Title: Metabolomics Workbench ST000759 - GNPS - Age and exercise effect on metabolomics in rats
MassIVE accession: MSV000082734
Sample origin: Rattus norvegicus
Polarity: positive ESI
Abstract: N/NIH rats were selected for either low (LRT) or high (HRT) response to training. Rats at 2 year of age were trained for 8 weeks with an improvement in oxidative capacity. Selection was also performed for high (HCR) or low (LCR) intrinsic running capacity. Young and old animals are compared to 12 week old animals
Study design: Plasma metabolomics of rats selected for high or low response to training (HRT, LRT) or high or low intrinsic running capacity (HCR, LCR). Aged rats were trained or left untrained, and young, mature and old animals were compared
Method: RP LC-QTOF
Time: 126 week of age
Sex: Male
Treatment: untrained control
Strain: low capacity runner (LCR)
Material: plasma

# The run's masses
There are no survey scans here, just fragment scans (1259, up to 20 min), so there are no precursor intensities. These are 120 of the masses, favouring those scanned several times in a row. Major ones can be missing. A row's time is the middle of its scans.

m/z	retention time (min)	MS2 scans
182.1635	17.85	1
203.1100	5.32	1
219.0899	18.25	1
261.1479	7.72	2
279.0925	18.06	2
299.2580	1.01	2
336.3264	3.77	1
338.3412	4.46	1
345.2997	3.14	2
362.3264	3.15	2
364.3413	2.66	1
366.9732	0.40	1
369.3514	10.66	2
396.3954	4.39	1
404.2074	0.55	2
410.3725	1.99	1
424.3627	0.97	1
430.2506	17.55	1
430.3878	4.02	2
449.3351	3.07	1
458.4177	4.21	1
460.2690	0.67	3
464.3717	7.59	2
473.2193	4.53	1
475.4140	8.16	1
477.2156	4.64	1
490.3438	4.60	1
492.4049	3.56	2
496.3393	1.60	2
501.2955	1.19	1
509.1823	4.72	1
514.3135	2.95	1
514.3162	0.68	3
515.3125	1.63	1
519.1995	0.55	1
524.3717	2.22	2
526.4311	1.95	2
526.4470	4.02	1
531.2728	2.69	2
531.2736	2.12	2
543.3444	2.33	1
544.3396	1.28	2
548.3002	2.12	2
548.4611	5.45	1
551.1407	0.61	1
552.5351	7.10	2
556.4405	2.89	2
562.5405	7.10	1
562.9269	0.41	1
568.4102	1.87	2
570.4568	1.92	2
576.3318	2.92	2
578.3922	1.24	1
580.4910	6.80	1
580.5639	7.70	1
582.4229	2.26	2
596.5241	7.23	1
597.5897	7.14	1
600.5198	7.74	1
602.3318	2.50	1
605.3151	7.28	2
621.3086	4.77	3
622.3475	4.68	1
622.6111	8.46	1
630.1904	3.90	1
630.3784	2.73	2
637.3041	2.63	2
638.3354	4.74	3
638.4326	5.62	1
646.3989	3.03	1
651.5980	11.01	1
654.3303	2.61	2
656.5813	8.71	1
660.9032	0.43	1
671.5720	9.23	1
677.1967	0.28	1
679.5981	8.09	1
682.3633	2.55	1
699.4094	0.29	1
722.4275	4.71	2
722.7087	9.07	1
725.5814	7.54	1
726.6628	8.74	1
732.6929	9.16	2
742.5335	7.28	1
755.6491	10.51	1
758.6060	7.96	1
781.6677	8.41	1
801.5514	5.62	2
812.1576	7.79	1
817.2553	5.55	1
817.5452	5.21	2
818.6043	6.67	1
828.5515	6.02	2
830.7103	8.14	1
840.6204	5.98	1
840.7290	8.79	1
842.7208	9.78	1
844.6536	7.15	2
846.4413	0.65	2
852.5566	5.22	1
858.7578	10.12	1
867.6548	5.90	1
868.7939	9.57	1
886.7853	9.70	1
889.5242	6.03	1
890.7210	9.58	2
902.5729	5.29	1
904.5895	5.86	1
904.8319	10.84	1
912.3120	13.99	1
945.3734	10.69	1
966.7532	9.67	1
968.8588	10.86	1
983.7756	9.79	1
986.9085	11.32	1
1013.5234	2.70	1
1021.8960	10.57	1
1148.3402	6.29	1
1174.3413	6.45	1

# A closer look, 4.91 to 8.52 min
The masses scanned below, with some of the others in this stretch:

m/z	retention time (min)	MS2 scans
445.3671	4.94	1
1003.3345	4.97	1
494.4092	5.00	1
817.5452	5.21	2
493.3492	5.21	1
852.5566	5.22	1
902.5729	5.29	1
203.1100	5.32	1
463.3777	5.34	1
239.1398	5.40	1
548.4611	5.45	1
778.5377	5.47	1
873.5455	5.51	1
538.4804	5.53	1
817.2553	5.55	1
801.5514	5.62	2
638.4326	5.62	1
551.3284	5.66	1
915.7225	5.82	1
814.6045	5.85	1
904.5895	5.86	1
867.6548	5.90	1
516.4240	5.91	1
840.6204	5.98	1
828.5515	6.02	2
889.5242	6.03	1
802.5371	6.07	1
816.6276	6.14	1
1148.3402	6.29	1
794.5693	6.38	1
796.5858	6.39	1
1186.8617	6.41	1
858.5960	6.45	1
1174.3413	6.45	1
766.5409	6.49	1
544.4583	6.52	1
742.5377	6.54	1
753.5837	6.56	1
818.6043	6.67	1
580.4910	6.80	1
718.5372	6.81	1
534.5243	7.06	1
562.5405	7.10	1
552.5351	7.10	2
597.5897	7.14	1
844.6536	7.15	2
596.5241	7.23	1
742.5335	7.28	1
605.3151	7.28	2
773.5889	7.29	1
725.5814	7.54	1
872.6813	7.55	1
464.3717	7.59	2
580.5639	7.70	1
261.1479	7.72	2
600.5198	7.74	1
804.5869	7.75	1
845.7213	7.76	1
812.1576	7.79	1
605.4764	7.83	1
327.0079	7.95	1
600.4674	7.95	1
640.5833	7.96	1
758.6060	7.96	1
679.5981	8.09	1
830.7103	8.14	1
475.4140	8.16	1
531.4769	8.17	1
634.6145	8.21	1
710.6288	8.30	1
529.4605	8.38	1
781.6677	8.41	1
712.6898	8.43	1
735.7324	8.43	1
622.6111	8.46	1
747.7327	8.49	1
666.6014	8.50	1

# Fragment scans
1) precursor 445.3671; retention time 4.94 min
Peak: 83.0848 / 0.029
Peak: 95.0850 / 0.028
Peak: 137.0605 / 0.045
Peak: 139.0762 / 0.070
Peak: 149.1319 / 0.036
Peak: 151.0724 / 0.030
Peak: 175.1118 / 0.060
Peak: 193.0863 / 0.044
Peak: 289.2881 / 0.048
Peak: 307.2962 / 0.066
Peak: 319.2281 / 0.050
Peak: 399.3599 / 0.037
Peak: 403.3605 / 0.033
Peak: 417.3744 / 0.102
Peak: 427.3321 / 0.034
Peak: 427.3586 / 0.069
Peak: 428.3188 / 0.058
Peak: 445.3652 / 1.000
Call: The ion is C29H49O3+. (p = 0.91).
Fragment ions:
  m/z 83.0848 C6H11+
  m/z 95.0850 C7H11+
  m/z 137.0605 C8H9O2+
  m/z 139.0762 C8H11O2+
  m/z 149.1319 C11H17+
  m/z 175.1118 C12H15O+
  m/z 193.0863 C11H13O3+
  m/z 289.2881 C21H37+
  m/z 319.2281 C20H31O3+
  m/z 399.3599 C28H47O+ (loss of CH2O2)
  m/z 417.3744 C28H49O2+ (loss of CO)
  m/z 427.3586 C29H47O2+ (loss of H2O)
  m/z 445.3652 C29H49O3+ (precursor)

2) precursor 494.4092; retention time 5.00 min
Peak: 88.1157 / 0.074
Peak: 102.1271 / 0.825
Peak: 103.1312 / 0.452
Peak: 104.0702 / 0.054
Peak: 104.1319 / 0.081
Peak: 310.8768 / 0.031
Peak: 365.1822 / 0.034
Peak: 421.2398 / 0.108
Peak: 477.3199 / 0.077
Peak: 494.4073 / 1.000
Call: By mass alone: 104.0702 C4H10NO2+, 102.1271 C6H16N+.

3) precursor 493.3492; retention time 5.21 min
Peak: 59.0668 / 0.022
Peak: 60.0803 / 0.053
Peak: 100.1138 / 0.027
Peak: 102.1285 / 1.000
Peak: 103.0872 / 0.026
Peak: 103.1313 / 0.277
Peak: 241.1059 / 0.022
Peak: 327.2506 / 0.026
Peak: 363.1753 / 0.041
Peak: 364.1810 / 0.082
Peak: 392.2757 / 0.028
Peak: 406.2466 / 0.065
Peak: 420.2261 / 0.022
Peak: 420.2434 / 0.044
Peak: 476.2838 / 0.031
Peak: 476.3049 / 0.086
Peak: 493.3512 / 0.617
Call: The ion is C27H50NaO6+. This ion alone may not settle the call.

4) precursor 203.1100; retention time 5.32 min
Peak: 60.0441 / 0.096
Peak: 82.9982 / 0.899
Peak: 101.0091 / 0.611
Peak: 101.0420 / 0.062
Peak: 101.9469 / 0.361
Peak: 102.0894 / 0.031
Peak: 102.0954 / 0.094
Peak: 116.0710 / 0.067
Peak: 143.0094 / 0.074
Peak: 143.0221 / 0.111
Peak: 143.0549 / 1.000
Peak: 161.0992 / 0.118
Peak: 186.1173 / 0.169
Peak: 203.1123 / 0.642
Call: Losses from the precursor: C2H2O to 161.0992. By mass alone: 60.0441 C2H6NO+.

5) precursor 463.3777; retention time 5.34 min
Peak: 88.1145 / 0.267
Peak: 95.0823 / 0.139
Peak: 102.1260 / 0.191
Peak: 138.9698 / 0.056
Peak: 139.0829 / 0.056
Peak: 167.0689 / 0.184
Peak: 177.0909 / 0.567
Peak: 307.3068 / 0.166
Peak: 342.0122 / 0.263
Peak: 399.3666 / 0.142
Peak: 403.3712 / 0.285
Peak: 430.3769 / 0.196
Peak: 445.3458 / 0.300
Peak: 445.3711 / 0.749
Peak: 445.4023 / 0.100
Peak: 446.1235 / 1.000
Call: Ion formula probably C29H51O4+.

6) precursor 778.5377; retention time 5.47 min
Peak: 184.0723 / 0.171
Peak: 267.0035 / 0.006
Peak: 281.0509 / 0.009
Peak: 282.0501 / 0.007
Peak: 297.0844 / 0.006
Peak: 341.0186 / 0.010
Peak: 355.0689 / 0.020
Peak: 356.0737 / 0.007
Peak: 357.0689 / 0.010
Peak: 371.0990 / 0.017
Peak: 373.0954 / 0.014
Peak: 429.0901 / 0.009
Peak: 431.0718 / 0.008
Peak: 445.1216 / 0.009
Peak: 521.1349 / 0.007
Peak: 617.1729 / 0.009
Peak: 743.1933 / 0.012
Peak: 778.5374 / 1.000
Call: [M+H]+ of PC 36:6, C44H76NO8P (rule-based lipid annotation). Only the total of carbons and double bonds is known.
Fragment ions:
  m/z 184.0723 C5H15NO4P+
  m/z 778.5374 C44H77NO8P+ (precursor)

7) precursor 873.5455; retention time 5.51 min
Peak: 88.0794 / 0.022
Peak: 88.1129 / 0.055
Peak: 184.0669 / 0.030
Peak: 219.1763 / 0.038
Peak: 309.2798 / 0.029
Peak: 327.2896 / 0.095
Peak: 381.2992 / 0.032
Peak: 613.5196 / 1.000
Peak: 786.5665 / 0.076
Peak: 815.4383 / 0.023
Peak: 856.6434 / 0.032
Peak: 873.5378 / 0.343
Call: [M+H]+ of PI 37:4, C46H81O13P. (p = 0.98).
Fragment ions:
  m/z 327.2896 C20H39O3+
  m/z 613.5196 C40H69O4+

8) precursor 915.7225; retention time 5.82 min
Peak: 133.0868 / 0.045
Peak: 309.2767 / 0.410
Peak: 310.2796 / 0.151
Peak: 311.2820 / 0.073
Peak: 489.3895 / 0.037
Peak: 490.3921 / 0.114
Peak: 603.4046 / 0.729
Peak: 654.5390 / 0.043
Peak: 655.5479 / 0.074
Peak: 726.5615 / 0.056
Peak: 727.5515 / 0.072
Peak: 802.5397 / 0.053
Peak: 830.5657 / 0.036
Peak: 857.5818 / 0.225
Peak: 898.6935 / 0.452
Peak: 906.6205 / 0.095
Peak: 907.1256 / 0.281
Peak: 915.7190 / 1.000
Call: Losses from the precursor: NH3 to 898.6935. By mass alone: 133.0868 C6H13O3+.

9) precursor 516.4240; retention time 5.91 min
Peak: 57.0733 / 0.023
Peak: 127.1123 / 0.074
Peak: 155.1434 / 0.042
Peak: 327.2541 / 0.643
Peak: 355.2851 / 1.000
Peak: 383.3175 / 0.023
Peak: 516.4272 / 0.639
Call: C29H58NO6+; most likely C29H54O6 as [M+NH4]+. No structure assigned. (p = 0.99).
Fragment ions:
  m/z 127.1123 C8H15O+
  m/z 155.1434 C10H19O+
  m/z 327.2541 C19H35O4+
  m/z 355.2851 C21H39O4+
  m/z 516.4272 C29H58NO6+ (precursor)

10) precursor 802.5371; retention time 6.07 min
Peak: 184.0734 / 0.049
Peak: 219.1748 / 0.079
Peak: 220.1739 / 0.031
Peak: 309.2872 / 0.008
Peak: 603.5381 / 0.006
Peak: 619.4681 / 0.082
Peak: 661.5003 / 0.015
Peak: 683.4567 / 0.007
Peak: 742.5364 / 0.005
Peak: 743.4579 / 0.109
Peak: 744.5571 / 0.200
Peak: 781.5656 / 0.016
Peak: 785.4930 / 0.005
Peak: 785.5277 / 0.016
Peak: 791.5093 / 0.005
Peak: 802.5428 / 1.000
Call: Ion formula probably C46H77NO8P+.

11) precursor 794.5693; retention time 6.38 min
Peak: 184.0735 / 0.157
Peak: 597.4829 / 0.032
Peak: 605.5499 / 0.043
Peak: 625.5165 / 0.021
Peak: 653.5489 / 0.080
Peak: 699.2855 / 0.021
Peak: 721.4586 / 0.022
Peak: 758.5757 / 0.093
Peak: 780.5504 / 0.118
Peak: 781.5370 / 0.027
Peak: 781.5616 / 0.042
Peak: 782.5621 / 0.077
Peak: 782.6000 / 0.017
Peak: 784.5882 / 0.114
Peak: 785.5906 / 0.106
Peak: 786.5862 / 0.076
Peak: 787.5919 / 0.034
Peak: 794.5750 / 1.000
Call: Ion formula probably C45H81NO8P+. The call may need more than this one scan.

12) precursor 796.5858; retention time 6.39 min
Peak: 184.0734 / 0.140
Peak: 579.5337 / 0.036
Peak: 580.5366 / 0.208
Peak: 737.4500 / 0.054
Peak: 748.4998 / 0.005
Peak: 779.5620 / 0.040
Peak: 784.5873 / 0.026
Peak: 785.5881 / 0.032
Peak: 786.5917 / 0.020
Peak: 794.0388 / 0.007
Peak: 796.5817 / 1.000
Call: Ion formula probably C45H83NO8P+. (p = 0.65).
Fragment ions:
  m/z 184.0734 C5H15NO4P+
  m/z 579.5337 C37H71O4+
  m/z 779.5620 C45H80O8P+ (loss of NH3)
  m/z 796.5817 C45H83NO8P+ (precursor)

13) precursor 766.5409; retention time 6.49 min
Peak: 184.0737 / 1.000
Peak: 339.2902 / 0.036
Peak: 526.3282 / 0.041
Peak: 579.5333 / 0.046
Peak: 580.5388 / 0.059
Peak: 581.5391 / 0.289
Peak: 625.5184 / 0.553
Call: The ion is C43H77NO8P+. (p = 1.00).
Fragment ions:
  m/z 184.0737 C5H15NO4P+
  m/z 526.3282 C28H49NO6P+
  m/z 579.5333 C37H71O4+

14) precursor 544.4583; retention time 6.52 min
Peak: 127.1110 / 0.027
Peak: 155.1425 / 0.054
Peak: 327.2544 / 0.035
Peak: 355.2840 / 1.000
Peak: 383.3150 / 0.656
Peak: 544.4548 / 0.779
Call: C31H62NO6+; most likely C31H58O6 as [M+NH4]+. No structure assigned. (p = 0.99).
Fragment ions:
  m/z 155.1425 C10H19O+
  m/z 355.2840 C21H39O4+
  m/z 383.3150 C23H43O4+
  m/z 544.4548 C31H62NO6+ (precursor)

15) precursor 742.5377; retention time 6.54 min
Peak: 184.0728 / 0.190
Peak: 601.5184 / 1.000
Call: The ion is C41H77NO8P+. (p = 0.98).
Fragment ions:
  m/z 184.0728 C5H15NO4P+
  m/z 601.5184 C39H69O4+

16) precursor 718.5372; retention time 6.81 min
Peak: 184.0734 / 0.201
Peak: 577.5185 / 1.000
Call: The ion is C39H77NO8P+. (p = 1.00). Likely class: Glycerophospholipids.
Fragment ions:
  m/z 184.0734 C5H15NO4P+
  m/z 577.5185 C37H69O4+

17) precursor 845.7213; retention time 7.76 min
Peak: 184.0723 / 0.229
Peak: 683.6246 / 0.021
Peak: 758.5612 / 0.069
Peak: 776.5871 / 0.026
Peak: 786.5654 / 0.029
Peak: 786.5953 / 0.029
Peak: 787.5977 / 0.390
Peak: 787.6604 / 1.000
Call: Ion formula probably C48H97N2O9+. This ion alone may not settle the call.

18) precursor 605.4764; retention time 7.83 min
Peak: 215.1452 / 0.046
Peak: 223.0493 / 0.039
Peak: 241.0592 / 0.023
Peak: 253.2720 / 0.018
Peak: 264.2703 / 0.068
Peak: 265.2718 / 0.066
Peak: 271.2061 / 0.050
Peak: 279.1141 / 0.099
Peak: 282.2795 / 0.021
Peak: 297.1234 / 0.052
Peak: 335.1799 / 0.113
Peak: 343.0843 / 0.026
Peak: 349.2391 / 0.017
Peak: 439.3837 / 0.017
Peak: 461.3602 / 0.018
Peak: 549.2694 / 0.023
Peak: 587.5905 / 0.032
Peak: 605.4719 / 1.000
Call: Ion formula probably C35H66NaO6+. This ion alone may not settle the call.

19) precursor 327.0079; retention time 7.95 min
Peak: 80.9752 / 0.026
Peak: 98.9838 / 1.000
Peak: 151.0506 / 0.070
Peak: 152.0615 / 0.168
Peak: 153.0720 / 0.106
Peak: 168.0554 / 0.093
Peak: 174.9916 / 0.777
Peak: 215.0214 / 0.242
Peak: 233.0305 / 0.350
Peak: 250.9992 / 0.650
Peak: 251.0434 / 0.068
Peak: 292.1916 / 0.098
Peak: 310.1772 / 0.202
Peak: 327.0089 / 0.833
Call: C9H19Cl3O4P+; most likely C9H18Cl3O4P as [M+H]+. No structure assigned. (p = 0.87).
Ranked candidates for C9H18Cl3O4P [M+H]+:
  Tris(1-chloro-2-propyl)phosphate, CC(CCl)OP(=O)(OC(C)CCl)OC(C)CCl 0.29
  Tris(3-chloropropyl) phosphate, O=P(OCCCCl)(OCCCCl)OCCCCl 0.03
  something else 0.68

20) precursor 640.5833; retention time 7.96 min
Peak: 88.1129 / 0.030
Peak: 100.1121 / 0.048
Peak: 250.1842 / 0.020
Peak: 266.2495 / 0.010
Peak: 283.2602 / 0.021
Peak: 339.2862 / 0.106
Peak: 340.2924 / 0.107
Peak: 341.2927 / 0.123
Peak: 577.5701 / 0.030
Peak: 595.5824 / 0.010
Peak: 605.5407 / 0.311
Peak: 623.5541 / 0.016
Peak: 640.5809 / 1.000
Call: By mass alone: 100.1121 C6H14N+, 88.1129 C5H14N+.

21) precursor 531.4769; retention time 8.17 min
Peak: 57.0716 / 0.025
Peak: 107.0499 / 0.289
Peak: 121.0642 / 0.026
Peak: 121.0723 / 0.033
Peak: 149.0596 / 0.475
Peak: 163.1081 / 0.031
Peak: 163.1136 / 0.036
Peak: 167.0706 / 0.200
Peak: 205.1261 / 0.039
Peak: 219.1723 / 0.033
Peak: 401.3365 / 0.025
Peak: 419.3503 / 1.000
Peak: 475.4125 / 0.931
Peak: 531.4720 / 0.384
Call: [M+H]+ of C35H62O3; probably Irganox 1076, CCCCCCCCCCCCCCCCCCOC(=O)CCc1cc(C(C)(C)C)c(O)c(C(C)(C)C)c1 or a near isomer. (p = 0.77). Likely class: Fatty Acyls.
Fragment ions:
  m/z 107.0499 C7H7O+
  m/z 149.0596 C9H9O2+
  m/z 167.0706 C9H11O3+
  m/z 419.3503 C27H47O3+
  m/z 475.4125 C31H55O3+ (loss of C4H8)
  m/z 531.4720 C35H63O3+ (precursor)

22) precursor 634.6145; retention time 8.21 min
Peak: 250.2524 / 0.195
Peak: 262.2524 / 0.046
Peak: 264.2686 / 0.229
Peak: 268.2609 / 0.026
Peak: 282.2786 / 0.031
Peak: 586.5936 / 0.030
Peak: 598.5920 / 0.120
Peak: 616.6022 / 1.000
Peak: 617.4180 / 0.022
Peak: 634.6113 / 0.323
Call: C41H80NO3+; most likely C41H79NO3 as [M+H]+. No structure assigned. (p = 0.98). Likely class: Sphingolipids.
Fragment ions:
  m/z 250.2524 C17H32N+
  m/z 262.2524 C18H32N+
  m/z 264.2686 C18H34N+
  m/z 598.5920 C41H76NO+ (loss of 2 H2O)
  m/z 616.6022 C41H78NO2+ (loss of H2O)
  m/z 634.6113 C41H80NO3+ (precursor)

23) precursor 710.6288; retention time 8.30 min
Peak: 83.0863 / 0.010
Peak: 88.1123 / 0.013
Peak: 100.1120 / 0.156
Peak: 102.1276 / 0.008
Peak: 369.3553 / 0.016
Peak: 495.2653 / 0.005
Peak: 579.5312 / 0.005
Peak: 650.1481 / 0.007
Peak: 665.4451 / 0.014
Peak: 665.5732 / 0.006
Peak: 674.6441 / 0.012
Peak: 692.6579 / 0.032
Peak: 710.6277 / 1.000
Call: By mass alone: 100.1120 C6H14N+, 88.1123 C5H14N+, 83.0863 C6H11+.

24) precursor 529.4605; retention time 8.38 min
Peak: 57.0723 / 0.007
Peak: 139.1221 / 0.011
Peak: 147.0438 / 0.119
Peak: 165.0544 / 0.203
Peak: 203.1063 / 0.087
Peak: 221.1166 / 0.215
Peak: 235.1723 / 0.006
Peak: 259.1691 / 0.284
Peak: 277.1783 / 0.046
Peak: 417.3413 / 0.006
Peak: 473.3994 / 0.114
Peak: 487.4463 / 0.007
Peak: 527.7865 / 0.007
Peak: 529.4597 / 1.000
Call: Tentatively CCCCCCCCCCCCCCCCCCOC(=O)C=Cc1cc(C(C)(C)C)c(O)c(C(C)(C)C)c1 or a related isomer (C35H60O3, [M+H]+). (p = 0.67).
Fragment ions:
  m/z 147.0438 C9H7O2+
  m/z 165.0544 C9H9O3+
  m/z 203.1063 C13H15O2+
  m/z 221.1166 C13H17O3+
  m/z 259.1691 C17H23O2+
  m/z 277.1783 C17H25O3+
  m/z 473.3994 C31H53O3+ (loss of C4H8)
  m/z 529.4597 C35H61O3+ (precursor)

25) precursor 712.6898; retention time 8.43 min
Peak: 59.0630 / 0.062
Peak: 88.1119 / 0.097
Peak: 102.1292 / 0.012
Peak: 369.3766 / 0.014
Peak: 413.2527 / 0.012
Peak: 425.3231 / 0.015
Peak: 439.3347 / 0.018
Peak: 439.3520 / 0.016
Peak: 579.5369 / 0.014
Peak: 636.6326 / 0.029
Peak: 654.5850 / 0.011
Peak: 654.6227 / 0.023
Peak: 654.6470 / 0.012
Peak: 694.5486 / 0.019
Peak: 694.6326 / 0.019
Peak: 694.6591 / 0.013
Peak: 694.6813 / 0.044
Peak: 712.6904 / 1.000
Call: Losses from the precursor: H2O to 694.6813. By mass alone: 88.1119 C5H14N+.

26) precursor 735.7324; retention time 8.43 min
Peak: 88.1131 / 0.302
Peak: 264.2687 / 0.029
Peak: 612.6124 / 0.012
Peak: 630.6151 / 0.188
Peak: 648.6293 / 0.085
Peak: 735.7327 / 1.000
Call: By mass alone: 88.1131 C5H14N+. Ranked ion formulas (unconfirmed): C47H95N2O3+ 0.17.

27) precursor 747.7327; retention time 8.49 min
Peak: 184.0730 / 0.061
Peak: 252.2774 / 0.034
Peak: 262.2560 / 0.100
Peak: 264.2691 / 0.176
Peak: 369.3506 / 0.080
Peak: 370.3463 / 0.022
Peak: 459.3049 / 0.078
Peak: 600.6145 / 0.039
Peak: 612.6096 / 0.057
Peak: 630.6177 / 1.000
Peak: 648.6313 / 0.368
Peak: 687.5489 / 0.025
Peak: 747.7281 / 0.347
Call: Tentatively the lipid Cer 48:3;O2 (C48H91NO3, [M+NH4]+). (p = 0.62).
Fragment ions:
  m/z 264.2691 C18H34N+
  m/z 369.3506 C27H45+
  m/z 630.6177 C42H80NO2+
  m/z 648.6313 C42H82NO3+ (loss of C6H13N)
  m/z 747.7281 C48H95N2O3+ (precursor)

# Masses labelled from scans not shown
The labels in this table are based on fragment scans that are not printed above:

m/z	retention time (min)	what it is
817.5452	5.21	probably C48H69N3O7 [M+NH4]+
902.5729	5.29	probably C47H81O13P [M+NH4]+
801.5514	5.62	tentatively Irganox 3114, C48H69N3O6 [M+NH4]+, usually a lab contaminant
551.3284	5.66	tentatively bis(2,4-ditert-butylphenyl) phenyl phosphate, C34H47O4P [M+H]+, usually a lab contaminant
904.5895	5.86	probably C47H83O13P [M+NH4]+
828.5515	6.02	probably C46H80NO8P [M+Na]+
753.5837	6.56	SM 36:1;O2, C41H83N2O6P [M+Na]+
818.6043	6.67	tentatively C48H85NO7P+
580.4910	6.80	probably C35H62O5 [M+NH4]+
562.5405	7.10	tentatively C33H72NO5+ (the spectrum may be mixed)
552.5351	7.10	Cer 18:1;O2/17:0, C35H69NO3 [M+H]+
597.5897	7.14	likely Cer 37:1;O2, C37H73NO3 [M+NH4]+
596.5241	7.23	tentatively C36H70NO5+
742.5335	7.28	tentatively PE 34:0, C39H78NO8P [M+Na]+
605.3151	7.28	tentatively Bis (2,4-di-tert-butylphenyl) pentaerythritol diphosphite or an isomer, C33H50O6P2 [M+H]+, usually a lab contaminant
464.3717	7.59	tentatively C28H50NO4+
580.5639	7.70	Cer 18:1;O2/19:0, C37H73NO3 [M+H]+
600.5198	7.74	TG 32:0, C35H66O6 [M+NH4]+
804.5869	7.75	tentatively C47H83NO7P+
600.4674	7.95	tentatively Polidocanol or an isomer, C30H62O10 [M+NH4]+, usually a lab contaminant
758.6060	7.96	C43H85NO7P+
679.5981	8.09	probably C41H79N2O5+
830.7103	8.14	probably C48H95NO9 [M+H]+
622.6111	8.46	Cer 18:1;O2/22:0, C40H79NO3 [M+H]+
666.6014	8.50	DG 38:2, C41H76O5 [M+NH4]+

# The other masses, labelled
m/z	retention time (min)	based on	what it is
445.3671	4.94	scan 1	C29H49O3+
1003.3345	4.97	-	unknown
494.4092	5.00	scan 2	unknown
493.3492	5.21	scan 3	probably C27H50NaO6+
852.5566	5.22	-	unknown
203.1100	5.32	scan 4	unknown
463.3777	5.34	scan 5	tentatively C29H51O4+
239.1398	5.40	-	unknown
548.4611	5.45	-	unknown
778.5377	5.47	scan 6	PC 36:6, C44H76NO8P [M+H]+
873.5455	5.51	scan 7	PI 37:4, C46H81O13P [M+H]+
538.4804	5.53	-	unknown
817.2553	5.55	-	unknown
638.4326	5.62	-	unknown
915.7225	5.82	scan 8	unknown
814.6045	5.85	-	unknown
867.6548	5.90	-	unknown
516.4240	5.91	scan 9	probably C29H54O6 [M+NH4]+
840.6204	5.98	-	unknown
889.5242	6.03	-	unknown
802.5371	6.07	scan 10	tentatively C46H77NO8P+
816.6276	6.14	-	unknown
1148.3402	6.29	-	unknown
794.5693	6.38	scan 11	tentatively C45H81NO8P+
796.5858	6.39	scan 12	tentatively C45H83NO8P+
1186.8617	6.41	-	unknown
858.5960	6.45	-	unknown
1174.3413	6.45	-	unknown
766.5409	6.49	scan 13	C43H77NO8P+
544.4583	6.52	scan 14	probably C31H58O6 [M+NH4]+
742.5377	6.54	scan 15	C41H77NO8P+
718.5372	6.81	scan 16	C39H77NO8P+
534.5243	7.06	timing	probably [M+H-H2O]+ of the molecule that gives 552.5351 (Cer 18:1;O2/17:0)
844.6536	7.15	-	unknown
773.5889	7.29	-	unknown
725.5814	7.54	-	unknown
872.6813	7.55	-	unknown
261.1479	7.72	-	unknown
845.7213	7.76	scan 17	tentatively C48H97N2O9+
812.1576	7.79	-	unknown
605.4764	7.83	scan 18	tentatively C35H66NaO6+
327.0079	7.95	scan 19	probably C9H18Cl3O4P [M+H]+
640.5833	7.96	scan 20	unknown
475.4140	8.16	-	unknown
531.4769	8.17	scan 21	likely Irganox 1076 or an isomer, C35H62O3 [M+H]+, usually a lab contaminant
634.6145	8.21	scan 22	probably C41H79NO3 [M+H]+
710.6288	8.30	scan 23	unknown
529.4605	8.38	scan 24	tentatively CCCCCCCCCCCCCCCCCCOC(=O)C=Cc1cc(C(C)(C)C)c(O)c(C(C)(C)C)c1 or an isomer, C35H60O3 [M+H]+, usually a lab contaminant
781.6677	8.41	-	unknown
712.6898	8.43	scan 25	unknown
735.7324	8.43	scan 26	unknown
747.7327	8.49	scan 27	tentatively Cer 48:3;O2, C48H91NO3 [M+NH4]+

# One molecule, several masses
- At 7.10 min, 2 masses probably come from one molecule, Cer 18:1;O2/17:0 (C35H69NO3): 552.5351 [M+H]+ and 534.5243 [M+H-H2O]+.